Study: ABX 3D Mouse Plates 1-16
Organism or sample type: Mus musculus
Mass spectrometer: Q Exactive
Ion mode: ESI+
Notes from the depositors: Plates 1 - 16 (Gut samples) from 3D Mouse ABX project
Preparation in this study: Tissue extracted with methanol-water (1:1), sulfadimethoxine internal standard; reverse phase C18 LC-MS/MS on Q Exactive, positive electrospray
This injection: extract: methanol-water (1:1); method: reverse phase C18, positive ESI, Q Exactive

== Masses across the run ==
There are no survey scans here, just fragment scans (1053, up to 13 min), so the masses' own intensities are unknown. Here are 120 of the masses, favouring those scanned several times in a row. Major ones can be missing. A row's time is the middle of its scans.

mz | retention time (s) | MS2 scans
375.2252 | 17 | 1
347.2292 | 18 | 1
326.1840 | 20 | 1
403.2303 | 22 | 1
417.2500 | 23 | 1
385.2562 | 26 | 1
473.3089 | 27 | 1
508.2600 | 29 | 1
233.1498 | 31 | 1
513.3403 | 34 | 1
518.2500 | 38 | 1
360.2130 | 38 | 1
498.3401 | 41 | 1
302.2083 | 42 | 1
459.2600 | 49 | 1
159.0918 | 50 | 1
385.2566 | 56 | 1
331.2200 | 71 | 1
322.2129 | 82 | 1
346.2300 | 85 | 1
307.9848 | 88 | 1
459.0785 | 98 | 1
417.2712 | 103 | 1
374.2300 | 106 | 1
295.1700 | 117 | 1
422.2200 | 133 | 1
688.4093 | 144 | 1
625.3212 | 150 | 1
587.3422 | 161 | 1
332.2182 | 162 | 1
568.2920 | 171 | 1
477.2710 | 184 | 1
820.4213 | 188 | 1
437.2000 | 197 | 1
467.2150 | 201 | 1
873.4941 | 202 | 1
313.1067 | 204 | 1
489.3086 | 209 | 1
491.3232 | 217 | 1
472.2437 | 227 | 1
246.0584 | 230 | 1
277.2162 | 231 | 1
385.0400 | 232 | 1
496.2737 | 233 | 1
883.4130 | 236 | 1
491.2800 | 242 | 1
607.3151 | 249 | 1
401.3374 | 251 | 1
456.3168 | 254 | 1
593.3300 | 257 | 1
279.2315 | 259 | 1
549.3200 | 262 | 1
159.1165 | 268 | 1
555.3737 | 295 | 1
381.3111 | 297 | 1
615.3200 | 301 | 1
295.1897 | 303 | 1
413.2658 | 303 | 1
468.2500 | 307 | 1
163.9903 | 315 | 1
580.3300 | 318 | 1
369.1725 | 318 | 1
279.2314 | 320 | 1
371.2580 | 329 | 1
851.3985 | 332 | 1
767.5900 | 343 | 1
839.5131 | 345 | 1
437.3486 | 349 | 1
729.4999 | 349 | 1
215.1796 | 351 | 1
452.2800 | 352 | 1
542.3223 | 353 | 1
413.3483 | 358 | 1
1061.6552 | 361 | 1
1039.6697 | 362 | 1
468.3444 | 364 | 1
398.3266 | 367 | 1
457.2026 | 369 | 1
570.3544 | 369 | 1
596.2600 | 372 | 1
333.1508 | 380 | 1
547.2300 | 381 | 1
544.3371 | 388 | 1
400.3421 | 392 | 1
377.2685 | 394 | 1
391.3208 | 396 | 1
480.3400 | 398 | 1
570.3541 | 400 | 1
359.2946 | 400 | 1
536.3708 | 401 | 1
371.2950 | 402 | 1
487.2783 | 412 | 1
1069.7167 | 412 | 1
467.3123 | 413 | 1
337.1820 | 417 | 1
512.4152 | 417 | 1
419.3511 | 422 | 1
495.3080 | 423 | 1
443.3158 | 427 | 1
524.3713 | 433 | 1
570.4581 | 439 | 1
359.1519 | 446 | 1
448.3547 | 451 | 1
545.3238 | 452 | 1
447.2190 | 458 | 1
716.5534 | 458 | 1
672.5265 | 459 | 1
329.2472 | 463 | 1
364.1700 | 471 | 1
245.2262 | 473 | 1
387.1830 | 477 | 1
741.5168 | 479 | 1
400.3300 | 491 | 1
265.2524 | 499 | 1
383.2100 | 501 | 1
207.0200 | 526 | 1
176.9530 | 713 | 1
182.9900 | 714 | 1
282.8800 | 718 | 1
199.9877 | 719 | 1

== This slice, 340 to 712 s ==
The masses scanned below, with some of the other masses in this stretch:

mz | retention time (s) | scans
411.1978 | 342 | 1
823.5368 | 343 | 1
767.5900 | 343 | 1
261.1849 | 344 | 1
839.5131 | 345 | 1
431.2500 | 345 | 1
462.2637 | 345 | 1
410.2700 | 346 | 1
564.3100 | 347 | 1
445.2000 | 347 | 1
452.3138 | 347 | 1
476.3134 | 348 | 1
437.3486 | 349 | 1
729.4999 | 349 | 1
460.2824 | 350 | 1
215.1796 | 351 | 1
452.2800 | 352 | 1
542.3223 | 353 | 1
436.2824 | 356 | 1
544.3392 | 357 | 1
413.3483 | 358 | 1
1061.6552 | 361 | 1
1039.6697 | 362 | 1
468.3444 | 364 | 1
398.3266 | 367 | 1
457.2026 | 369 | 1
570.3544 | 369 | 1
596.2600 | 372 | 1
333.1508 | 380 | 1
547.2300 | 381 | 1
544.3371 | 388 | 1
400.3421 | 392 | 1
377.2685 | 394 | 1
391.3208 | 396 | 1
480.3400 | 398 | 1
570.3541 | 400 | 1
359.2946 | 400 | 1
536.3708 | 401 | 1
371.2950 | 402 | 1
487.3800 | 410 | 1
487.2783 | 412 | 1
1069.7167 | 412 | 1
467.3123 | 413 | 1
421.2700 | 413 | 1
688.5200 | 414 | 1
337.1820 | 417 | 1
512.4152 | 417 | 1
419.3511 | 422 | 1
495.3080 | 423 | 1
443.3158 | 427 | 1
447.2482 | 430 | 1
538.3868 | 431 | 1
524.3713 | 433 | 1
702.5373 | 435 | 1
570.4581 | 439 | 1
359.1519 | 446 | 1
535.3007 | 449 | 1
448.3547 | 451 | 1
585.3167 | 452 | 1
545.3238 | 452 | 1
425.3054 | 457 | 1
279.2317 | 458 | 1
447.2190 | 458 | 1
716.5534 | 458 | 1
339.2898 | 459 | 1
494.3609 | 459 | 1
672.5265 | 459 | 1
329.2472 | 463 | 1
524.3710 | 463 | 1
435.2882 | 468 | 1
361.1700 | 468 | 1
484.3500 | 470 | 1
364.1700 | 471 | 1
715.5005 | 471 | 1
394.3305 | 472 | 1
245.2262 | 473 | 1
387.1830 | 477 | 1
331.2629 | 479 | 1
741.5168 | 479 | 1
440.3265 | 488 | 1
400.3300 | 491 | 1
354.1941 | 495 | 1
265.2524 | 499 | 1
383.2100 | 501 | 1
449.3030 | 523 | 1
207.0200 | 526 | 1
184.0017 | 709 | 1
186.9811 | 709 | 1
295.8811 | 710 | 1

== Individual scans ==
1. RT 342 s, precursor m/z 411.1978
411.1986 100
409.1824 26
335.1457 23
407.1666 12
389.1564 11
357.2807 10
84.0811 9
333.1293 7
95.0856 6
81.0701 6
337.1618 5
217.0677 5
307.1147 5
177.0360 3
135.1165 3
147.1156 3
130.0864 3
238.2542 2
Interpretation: Low-mass fragments fit 135.1165 C10H15+, 130.0864 C6H12NO2+, 95.0856 C7H11+, 84.0811 C5H10N+, 81.0701 C6H9+. No formula scored well. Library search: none.

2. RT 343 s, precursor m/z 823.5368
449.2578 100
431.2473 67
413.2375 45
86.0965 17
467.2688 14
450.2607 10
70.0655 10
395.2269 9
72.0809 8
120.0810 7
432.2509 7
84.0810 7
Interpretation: Low-mass fragments fit 120.0810 C8H10N+, 86.0965 C5H12N+, 84.0810 C5H10N+, 72.0809 C4H10N+, 70.0655 C4H8N+. No formula scored well. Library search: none.

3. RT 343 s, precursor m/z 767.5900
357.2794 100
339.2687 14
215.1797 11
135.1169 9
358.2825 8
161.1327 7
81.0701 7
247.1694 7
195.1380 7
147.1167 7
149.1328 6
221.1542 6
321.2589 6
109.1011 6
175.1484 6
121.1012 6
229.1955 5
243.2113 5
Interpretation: Low-mass fragments fit 161.1327 C12H17+, 149.1328 C11H17+, 147.1167 C11H15+, 135.1169 C10H15+, 121.1012 C9H13+, 109.1011 C8H13+, 81.0701 C6H9+. No formula scored well. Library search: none.

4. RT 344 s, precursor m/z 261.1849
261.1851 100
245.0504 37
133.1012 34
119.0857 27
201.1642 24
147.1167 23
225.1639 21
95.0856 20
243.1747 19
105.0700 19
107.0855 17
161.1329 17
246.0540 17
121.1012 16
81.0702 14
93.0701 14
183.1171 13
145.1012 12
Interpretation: Composition C17H25O2+; not identified further. Estimated probability 1.00.
Peaks: 81.0702: C6H9+ (C11H16O2 lost); 93.0701: C7H9+ (C10H16O2 lost); 95.0856: C7H11+ (C10H14O2 lost); 105.0700: C8H9+ (C9H16O2 lost); 107.0855: C8H11+ (C9H14O2 lost); 119.0857: C9H11+ (C8H14O2 lost); 121.1012: C9H13+ (C8H12O2 lost); 133.1012: C10H13+ (C7H12O2 lost); 145.1012: C11H13+ (C6H12O2 lost); 147.1167: C11H15+ (C6H10O2 lost); 161.1329: C12H17+ (C5H8O2 lost); 183.1171: C14H15+; 201.1642: C15H21+ (C2H4O2 lost); 225.1639: C17H21+ (2 H2O lost); 243.1747: C17H23O+ (H2O lost); 261.1851: precursor

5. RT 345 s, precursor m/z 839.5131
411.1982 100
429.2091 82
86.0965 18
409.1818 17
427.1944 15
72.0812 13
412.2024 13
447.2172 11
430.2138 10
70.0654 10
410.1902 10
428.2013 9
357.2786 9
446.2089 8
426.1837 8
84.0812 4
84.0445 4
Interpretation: Low-mass fragments fit 86.0965 C5H12N+, 72.0812 C4H10N+, 70.0654 C4H8N+. No formula scored well. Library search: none.

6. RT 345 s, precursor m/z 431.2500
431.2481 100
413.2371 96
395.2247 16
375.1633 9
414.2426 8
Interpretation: Tentative composition C28H32FN2O+. A better scan would help confirm this.

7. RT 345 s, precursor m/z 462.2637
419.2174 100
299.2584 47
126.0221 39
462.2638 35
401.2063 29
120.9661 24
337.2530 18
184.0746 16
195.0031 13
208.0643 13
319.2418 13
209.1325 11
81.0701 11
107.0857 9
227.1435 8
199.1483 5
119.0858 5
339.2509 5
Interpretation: Low-mass fragments fit 107.0857 C8H11+, 81.0701 C6H9+. No formula scored well. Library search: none.

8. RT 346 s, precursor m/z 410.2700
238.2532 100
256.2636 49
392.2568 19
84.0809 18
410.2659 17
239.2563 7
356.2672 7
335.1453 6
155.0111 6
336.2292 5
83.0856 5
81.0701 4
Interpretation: Formula candidates: C26H36NO3+ 0.84. Assuming C26H36NO3+: assigned ions: 84.0809 C5H10N+, 83.0856 C6H11+, 81.0701 C6H9+. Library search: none.

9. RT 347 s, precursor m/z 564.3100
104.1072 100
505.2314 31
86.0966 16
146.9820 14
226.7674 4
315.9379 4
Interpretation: Low-mass fragments fit 104.1072 C5H14NO+, 86.0966 C5H12N+. No formula scored well. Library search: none.

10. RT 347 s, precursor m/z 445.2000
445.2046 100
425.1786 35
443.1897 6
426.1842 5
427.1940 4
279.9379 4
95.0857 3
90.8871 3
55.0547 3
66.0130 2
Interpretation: Low-mass fragments fit 95.0857 C7H11+, 55.0547 C4H7+. No formula scored well. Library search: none.

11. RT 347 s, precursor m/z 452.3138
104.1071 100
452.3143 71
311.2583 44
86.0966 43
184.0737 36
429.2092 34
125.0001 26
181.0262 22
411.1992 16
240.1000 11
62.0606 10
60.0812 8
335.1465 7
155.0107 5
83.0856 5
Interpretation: Likely formula C22H46NO6P ([M+H]+, ion C22H47NO6P+). Estimated probability 0.95. Likely class: Glycerophospholipids.
Peaks: 60.0812: C3H10N+; 62.0606: C2H8NO+; 83.0856: C6H11+; 86.0966: C5H12N+; 104.1071: C5H14NO+; 125.0001: C2H6O4P+; 155.0107: C3H8O5P+; 181.0262: C5H10O5P+; 184.0737: C5H15NO4P+; 240.1000: C8H19NO5P+; 311.2583: C19H35O3+; 452.3143: precursor

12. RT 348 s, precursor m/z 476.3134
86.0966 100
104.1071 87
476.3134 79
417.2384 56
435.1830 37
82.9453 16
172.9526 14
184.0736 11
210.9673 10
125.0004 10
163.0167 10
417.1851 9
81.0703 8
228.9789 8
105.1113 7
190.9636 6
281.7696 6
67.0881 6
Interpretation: Tentatively the lipid LPC O-14:0 (C22H48NO6P, [M+Na]+). A better scan would help confirm this. Estimated probability 0.58.
Peaks: 81.0703: C6H9+; 86.0966: C5H12N+; 104.1071: C5H14NO+; 417.2384: C19H39NaO6P+ (C3H9N lost); 476.3134: precursor

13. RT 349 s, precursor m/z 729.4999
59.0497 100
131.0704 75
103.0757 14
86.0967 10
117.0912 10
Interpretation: Low-mass fragments fit 131.0704 C6H11O3+, 117.0912 C6H13O2+, 103.0757 C5H11O2+, 86.0967 C5H12N+, 59.0497 C3H7O+. No formula scored well. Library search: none.

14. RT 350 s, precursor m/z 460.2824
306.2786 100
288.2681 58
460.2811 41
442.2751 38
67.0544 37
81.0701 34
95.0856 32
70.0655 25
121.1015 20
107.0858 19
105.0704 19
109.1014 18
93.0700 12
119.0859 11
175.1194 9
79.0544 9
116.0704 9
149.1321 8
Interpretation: Likely the lipid LPE O-18:4 (C23H42NO6P, [M+H]+). Estimated probability 0.81.
Peaks: 67.0544: C5H7+; 70.0655: C4H8N+; 79.0544: C6H7+; 81.0701: C6H9+; 93.0700: C7H9+; 95.0856: C7H11+; 105.0704: C8H9+; 107.0858: C8H11+; 109.1014: C8H13+; 116.0704: C5H10NO2+; 119.0859: C9H11+; 121.1015: C9H13+; 149.1321: C11H17+; 288.2681: C20H34N+ (C3H9O6P lost); 306.2786: C20H36NO+ (C3H7O5P lost); 460.2811: precursor

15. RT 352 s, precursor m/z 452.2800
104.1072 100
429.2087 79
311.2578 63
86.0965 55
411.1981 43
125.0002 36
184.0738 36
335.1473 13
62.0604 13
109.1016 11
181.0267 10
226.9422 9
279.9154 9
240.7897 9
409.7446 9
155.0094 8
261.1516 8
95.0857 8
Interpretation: Low-mass fragments fit 109.1016 C8H13+, 104.1072 C5H14NO+, 95.0857 C7H11+, 86.0965 C5H12N+, 62.0604 C2H8NO+. No formula scored well. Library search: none.

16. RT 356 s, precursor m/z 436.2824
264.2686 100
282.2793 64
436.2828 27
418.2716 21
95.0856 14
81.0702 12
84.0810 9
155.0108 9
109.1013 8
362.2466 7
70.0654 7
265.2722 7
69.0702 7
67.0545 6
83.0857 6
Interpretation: Likely the lipid LPE O-16:2 (C21H42NO6P, [M+H]+). Estimated probability 0.75.
Peaks: 67.0545: C5H7+; 69.0702: C5H9+; 70.0654: C4H8N+; 81.0702: C6H9+; 83.0857: C6H11+; 84.0810: C5H10N+; 95.0856: C7H11+; 109.1013: C8H13+; 155.0108: C3H8O5P+; 264.2686: C18H34N+ (C3H9O6P lost); 282.2793: C18H36NO+ (C3H7O5P lost); 362.2466: C18H37NO4P+ (C3H6O2 lost); 418.2716: C21H41NO5P+ (H2O lost); 436.2828: precursor

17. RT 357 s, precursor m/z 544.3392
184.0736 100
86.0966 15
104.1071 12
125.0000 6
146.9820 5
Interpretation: Tentatively the lipid LPC 20:4 (C28H50NO7P, [M+H]+). Estimated probability 0.61.
Peaks: 86.0966: C5H12N+; 104.1071: C5H14NO+; 125.0000: C2H6O4P+; 184.0736: C5H15NO4P+

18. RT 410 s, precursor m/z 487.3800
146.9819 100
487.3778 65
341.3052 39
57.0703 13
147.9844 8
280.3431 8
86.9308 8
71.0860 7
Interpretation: Low-mass fragments fit 71.0860 C5H11+, 57.0703 C4H9+. No formula scored well. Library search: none.

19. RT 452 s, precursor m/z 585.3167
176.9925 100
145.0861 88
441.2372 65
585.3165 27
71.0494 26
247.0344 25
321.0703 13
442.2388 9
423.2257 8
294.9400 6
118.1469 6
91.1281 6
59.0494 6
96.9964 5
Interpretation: Tentative composition C28H51NaO9P+. This ion alone may not settle the call. Estimated probability 0.83.
Peaks: 59.0494: C3H7O+; 71.0494: C4H7O+; 145.0861: C7H13O3+; 176.9925: C3H7NaO5P+; 247.0344: C7H13NaO6P+; 423.2257: C21H37NaO5P+ (C7H14O4 lost); 441.2372: C21H39NaO6P+ (C7H12O3 lost); 585.3165: precursor

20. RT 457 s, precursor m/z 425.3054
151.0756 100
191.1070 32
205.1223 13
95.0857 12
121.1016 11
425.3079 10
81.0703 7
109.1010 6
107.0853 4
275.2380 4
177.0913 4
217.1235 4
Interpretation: Composition C28H41O3+; not identified further. Estimated probability 0.98.
Peaks: 81.0703: C6H9+; 95.0857: C7H11+; 107.0853: C8H11+; 109.1010: C8H13+; 121.1016: C9H13+; 151.0756: C9H11O2+; 177.0913: C11H13O2+; 191.1070: C12H15O2+; 205.1223: C13H17O2+; 217.1235: C14H17O2+; 275.2380: C19H31O+ (C9H10O2 lost); 425.3079: precursor

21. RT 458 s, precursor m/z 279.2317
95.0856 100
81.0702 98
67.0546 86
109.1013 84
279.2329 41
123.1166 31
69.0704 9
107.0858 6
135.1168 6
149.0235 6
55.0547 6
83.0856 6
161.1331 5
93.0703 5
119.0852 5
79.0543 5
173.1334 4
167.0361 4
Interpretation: Composition C18H31O2+; not identified further. Estimated probability 1.00. Likely class: Fatty Acyls.
Peaks: 55.0547: C4H7+; 67.0546: C5H7+; 69.0704: C5H9+; 79.0543: C6H7+; 81.0702: C6H9+ (C12H22O2 lost); 83.0856: C6H11+ (C12H20O2 lost); 93.0703: C7H9+ (C11H22O2 lost); 95.0856: C7H11+ (C11H20O2 lost); 107.0858: C8H11+ (C10H20O2 lost); 109.1013: C8H13+ (C10H18O2 lost); 119.0852: C9H11+ (C9H20O2 lost); 123.1166: C9H15+ (C9H16O2 lost); 135.1168: C10H15+ (C8H16O2 lost); 161.1331: C12H17+ (C6H14O2 lost); 279.2329: precursor

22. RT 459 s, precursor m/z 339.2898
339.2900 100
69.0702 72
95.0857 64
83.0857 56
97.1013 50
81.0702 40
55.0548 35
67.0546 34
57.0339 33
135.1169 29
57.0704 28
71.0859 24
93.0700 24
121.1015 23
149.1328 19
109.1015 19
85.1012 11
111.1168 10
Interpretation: Likely formula C21H40O4 ([M+H-H2O]+, ion C21H39O3+). Estimated probability 0.98. Likely class: Glycerolipids.
Peaks: 55.0548: C4H7+; 57.0339: C3H5O+; 57.0704: C4H9+; 67.0546: C5H7+; 69.0702: C5H9+; 71.0859: C5H11+; 81.0702: C6H9+; 83.0857: C6H11+; 85.1012: C6H13+; 93.0700: C7H9+; 95.0857: C7H11+; 97.1013: C7H13+; 109.1015: C8H13+; 111.1168: C8H15+; 121.1015: C9H13+; 135.1169: C10H15+; 149.1328: C11H17+ (C10H22O3 lost); 339.2900: precursor

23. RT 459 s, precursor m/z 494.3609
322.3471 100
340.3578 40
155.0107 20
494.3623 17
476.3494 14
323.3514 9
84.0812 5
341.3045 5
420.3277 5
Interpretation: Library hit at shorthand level: LPE O-20:1 | C25H52NO6P | [M+H]+. (ether lysophosphatidylethanolamine).
Peaks: 155.0107: C3H8O5P+; 322.3471: C22H44N+ (C3H9O6P lost); 340.3578: C22H46NO+ (C3H7O5P lost); 476.3494: C25H51NO5P+ (H2O lost); 494.3623: precursor

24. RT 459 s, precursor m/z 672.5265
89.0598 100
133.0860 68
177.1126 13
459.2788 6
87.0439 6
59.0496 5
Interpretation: Likely formula C34H70O11 ([M+NH4]+, ion C34H74NO11+). Estimated probability 0.91.
Possible structures for C34H70O11 [M+NH4]+ (probability): CCCCCCCCCCCCCCOCCOCCOCCOCCOCCOCCOCCOCCOCCOCCO: 0.28; CCCCCCCCCCCCC(C)OCCOCCOCCOCCOCCOCCOCCOCCOCCOCCO (in silico): 0.05; something else: 0.67
Peaks: 59.0496: C3H7O+; 87.0439: C4H7O2+; 89.0598: C4H9O2+; 133.0860: C6H13O3+; 177.1126: C8H17O4+; 459.2788: C20H43O11+

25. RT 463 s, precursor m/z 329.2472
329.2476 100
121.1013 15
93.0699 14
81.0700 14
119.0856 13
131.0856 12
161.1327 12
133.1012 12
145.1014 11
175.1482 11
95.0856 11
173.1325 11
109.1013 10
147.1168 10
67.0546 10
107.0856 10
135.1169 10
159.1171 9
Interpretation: Composition C22H33O2+; not identified further. Estimated probability 1.00. Likely class: Fatty Acyls.
Peaks: 67.0546: C5H7+; 81.0700: C6H9+; 93.0699: C7H9+; 95.0856: C7H11+; 107.0856: C8H11+; 109.1013: C8H13+; 119.0856: C9H11+; 121.1013: C9H13+; 131.0856: C10H11+ (C12H22O2 lost); 133.1012: C10H13+ (C12H20O2 lost); 135.1169: C10H15+ (C12H18O2 lost); 145.1014: C11H13+ (C11H20O2 lost); 147.1168: C11H15+ (C11H18O2 lost); 159.1171: C12H15+ (C10H18O2 lost); 161.1327: C12H17+ (C10H16O2 lost); 173.1325: C13H17+ (C9H16O2 lost); 175.1482: C13H19+ (C9H14O2 lost); 329.2476: precursor

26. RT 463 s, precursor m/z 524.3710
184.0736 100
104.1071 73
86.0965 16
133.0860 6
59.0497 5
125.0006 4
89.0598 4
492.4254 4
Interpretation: Fragments are those of a lysophosphatidylcholine. Mass fits LPC 18:0, C26H54NO7P, as [M+H]+. Branching and the place of the chain on the backbone are not determined.
Peaks: 59.0497: C3H7O+; 86.0965: C5H12N+; 104.1071: C5H14NO+; 125.0006: C2H6O4P+; 184.0736: C5H15NO4P+

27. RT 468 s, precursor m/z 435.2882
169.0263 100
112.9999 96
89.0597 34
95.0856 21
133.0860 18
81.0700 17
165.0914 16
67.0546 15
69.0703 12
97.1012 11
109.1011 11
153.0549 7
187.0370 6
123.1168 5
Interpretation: Likely formula C22H43O6P ([M+H]+, ion C22H44O6P+). Estimated probability 0.95.
Possible structures for C22H43O6P [M+H]+ (probability): CCCCCCCCC=CCCCCCCC=COCC(O)COP(=O)(O)OC (in silico): 0.15; something else: 0.85
Peaks: 67.0546: C5H7+; 69.0703: C5H9+; 81.0700: C6H9+; 95.0856: C7H11+; 97.1012: C7H13+; 109.1011: C8H13+; 112.9999: CH6O4P+; 123.1168: C9H15+; 153.0549: C8H9O3+; 165.0914: C10H13O2+; 169.0263: C4H10O5P+; 187.0370: C4H12O6P+

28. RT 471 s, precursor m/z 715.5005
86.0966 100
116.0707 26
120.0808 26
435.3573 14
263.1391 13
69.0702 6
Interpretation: Likely formula C40H66N4O7 ([M+H]+, ion C40H67N4O7+). Estimated probability 0.94. Likely class: Polypeptides.
Peaks: 69.0702: C5H9+; 86.0966: C5H12N+; 116.0707: C5H10NO2+; 120.0808: C8H10N+; 263.1391: C14H19N2O3+; 435.3573: C26H47N2O3+

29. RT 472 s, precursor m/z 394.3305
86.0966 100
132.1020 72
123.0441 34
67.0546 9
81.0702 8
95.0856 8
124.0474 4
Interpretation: C24H43NO3, seen as [M+H]+: FA 18:2 amide of leucine. The chain is known only by its carbons and double bonds.
Peaks: 67.0546: C5H7+; 81.0702: C6H9+; 86.0966: C5H12N+; 95.0856: C7H11+; 123.0441: C7H7O2+; 132.1020: C6H14NO2+

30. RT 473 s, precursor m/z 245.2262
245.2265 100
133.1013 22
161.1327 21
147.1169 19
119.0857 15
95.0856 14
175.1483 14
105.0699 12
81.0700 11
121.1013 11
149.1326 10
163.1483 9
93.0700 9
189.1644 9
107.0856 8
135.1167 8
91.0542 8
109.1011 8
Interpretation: Composition C18H29+; not identified further. Estimated probability 1.00.
Peaks: 81.0700: C6H9+ (C12H20 lost); 91.0542: C7H7+ (C11H22 lost); 93.0700: C7H9+ (C11H20 lost); 95.0856: C7H11+ (C11H18 lost); 105.0699: C8H9+ (C10H20 lost); 107.0856: C8H11+ (C10H18 lost); 109.1011: C8H13+ (C10H16 lost); 119.0857: C9H11+ (C9H18 lost); 121.1013: C9H13+ (C9H16 lost); 133.1013: C10H13+ (C8H16 lost); 135.1167: C10H15+ (C8H14 lost); 147.1169: C11H15+ (C7H14 lost); 149.1326: C11H17+ (C7H12 lost); 161.1327: C12H17+ (C6H12 lost); 163.1483: C12H19+ (C6H10 lost); 175.1483: C13H19+ (C5H10 lost); 189.1644: C14H21+ (C4H8 lost); 245.2265: precursor

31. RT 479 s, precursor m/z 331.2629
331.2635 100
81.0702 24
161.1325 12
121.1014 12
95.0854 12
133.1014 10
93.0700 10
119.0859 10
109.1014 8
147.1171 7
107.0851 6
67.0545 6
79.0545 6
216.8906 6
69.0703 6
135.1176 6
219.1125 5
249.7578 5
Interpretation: Composition C22H35O2+; not identified further. Estimated probability 1.00.
Peaks: 67.0545: C5H7+; 69.0703: C5H9+; 79.0545: C6H7+; 81.0702: C6H9+; 93.0700: C7H9+; 95.0854: C7H11+; 107.0851: C8H11+; 109.1014: C8H13+; 119.0859: C9H11+; 121.1014: C9H13+; 133.1014: C10H13+ (C12H22O2 lost); 135.1176: C10H15+ (C12H20O2 lost); 147.1171: C11H15+ (C11H20O2 lost); 161.1325: C12H17+ (C10H18O2 lost); 331.2635: precursor

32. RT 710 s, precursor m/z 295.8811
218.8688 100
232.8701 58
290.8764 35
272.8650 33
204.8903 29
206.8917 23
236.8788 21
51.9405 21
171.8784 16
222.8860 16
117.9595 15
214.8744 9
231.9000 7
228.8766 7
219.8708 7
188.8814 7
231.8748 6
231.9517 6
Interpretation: Likely inorganic or metal-containing ion. Estimated probability 0.80.

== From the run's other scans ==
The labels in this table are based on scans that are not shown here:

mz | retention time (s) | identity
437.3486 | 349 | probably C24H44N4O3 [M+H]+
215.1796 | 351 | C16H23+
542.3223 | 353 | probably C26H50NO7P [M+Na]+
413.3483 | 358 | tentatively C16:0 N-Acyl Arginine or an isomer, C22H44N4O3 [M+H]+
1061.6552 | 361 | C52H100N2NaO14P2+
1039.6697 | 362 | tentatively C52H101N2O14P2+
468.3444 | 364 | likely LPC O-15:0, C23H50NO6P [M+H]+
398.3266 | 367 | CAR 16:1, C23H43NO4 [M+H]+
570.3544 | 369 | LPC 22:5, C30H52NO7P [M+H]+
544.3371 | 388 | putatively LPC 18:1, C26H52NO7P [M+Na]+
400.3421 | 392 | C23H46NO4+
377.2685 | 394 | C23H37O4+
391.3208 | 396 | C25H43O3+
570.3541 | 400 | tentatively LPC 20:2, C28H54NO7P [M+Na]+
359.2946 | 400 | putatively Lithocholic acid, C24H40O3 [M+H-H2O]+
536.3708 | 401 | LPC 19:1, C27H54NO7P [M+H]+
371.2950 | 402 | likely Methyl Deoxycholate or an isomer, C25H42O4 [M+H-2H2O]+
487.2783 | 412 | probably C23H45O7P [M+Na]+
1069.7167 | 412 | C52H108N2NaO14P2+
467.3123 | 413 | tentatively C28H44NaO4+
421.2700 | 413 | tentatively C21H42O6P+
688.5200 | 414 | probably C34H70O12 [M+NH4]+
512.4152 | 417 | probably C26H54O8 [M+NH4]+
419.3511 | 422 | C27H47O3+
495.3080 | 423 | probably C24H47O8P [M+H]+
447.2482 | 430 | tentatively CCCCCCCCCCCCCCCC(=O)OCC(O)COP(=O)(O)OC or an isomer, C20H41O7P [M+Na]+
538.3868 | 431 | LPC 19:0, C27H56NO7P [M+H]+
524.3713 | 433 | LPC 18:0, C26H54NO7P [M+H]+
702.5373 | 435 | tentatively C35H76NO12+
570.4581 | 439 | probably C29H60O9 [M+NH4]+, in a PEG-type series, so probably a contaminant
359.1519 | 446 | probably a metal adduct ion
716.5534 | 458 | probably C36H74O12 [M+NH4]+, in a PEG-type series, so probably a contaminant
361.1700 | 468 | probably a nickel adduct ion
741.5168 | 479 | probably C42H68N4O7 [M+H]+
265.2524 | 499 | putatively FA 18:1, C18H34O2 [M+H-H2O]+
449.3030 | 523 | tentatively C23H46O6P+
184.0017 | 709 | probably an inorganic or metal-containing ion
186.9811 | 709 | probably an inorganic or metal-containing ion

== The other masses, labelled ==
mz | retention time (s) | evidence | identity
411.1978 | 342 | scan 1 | not assigned
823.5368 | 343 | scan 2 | not assigned
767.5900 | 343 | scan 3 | not assigned
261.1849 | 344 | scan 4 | C17H25O2+
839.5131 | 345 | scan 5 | not assigned
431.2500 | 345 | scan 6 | tentatively C28H32FN2O+
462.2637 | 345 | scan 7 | not assigned
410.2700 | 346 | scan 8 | not assigned
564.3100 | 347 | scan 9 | not assigned
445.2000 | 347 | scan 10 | not assigned
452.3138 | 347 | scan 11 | probably C22H46NO6P [M+H]+
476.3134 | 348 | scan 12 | tentatively LPC O-14:0, C22H48NO6P [M+Na]+
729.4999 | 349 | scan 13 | not assigned
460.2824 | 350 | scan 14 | likely LPE O-18:4, C23H42NO6P [M+H]+
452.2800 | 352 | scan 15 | not assigned
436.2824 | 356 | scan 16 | likely LPE O-16:2, C21H42NO6P [M+H]+
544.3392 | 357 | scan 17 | tentatively LPC 20:4, C28H50NO7P [M+H]+
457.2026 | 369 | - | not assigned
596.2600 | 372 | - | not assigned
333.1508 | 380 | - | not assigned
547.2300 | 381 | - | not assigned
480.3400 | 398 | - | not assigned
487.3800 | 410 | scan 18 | not assigned
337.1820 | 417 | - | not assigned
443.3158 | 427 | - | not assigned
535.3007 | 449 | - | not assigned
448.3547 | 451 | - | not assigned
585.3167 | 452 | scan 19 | tentatively C28H51NaO9P+
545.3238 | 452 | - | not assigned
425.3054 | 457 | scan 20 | C28H41O3+
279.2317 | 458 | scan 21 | C18H31O2+
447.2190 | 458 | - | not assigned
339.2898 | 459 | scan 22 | probably C21H40O4 [M+H-H2O]+
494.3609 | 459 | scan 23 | putatively LPE O-20:1, C25H52NO6P [M+H]+
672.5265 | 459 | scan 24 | probably C34H70O11 [M+NH4]+, in a PEG-type series, so probably a contaminant
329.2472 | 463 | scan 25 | C22H33O2+
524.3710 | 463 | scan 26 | LPC 18:0, C26H54NO7P [M+H]+
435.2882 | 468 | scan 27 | probably C22H43O6P [M+H]+
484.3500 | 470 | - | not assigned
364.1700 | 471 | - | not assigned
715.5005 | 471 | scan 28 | probably C40H66N4O7 [M+H]+
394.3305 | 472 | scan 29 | putatively FA 18:2 amide of leucine, C24H43NO3 [M+H]+
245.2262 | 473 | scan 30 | C18H29+
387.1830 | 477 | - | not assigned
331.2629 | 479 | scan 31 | C22H35O2+
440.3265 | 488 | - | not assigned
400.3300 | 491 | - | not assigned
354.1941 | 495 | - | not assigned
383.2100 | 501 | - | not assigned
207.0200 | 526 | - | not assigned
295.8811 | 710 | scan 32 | probably an inorganic or metal-containing ion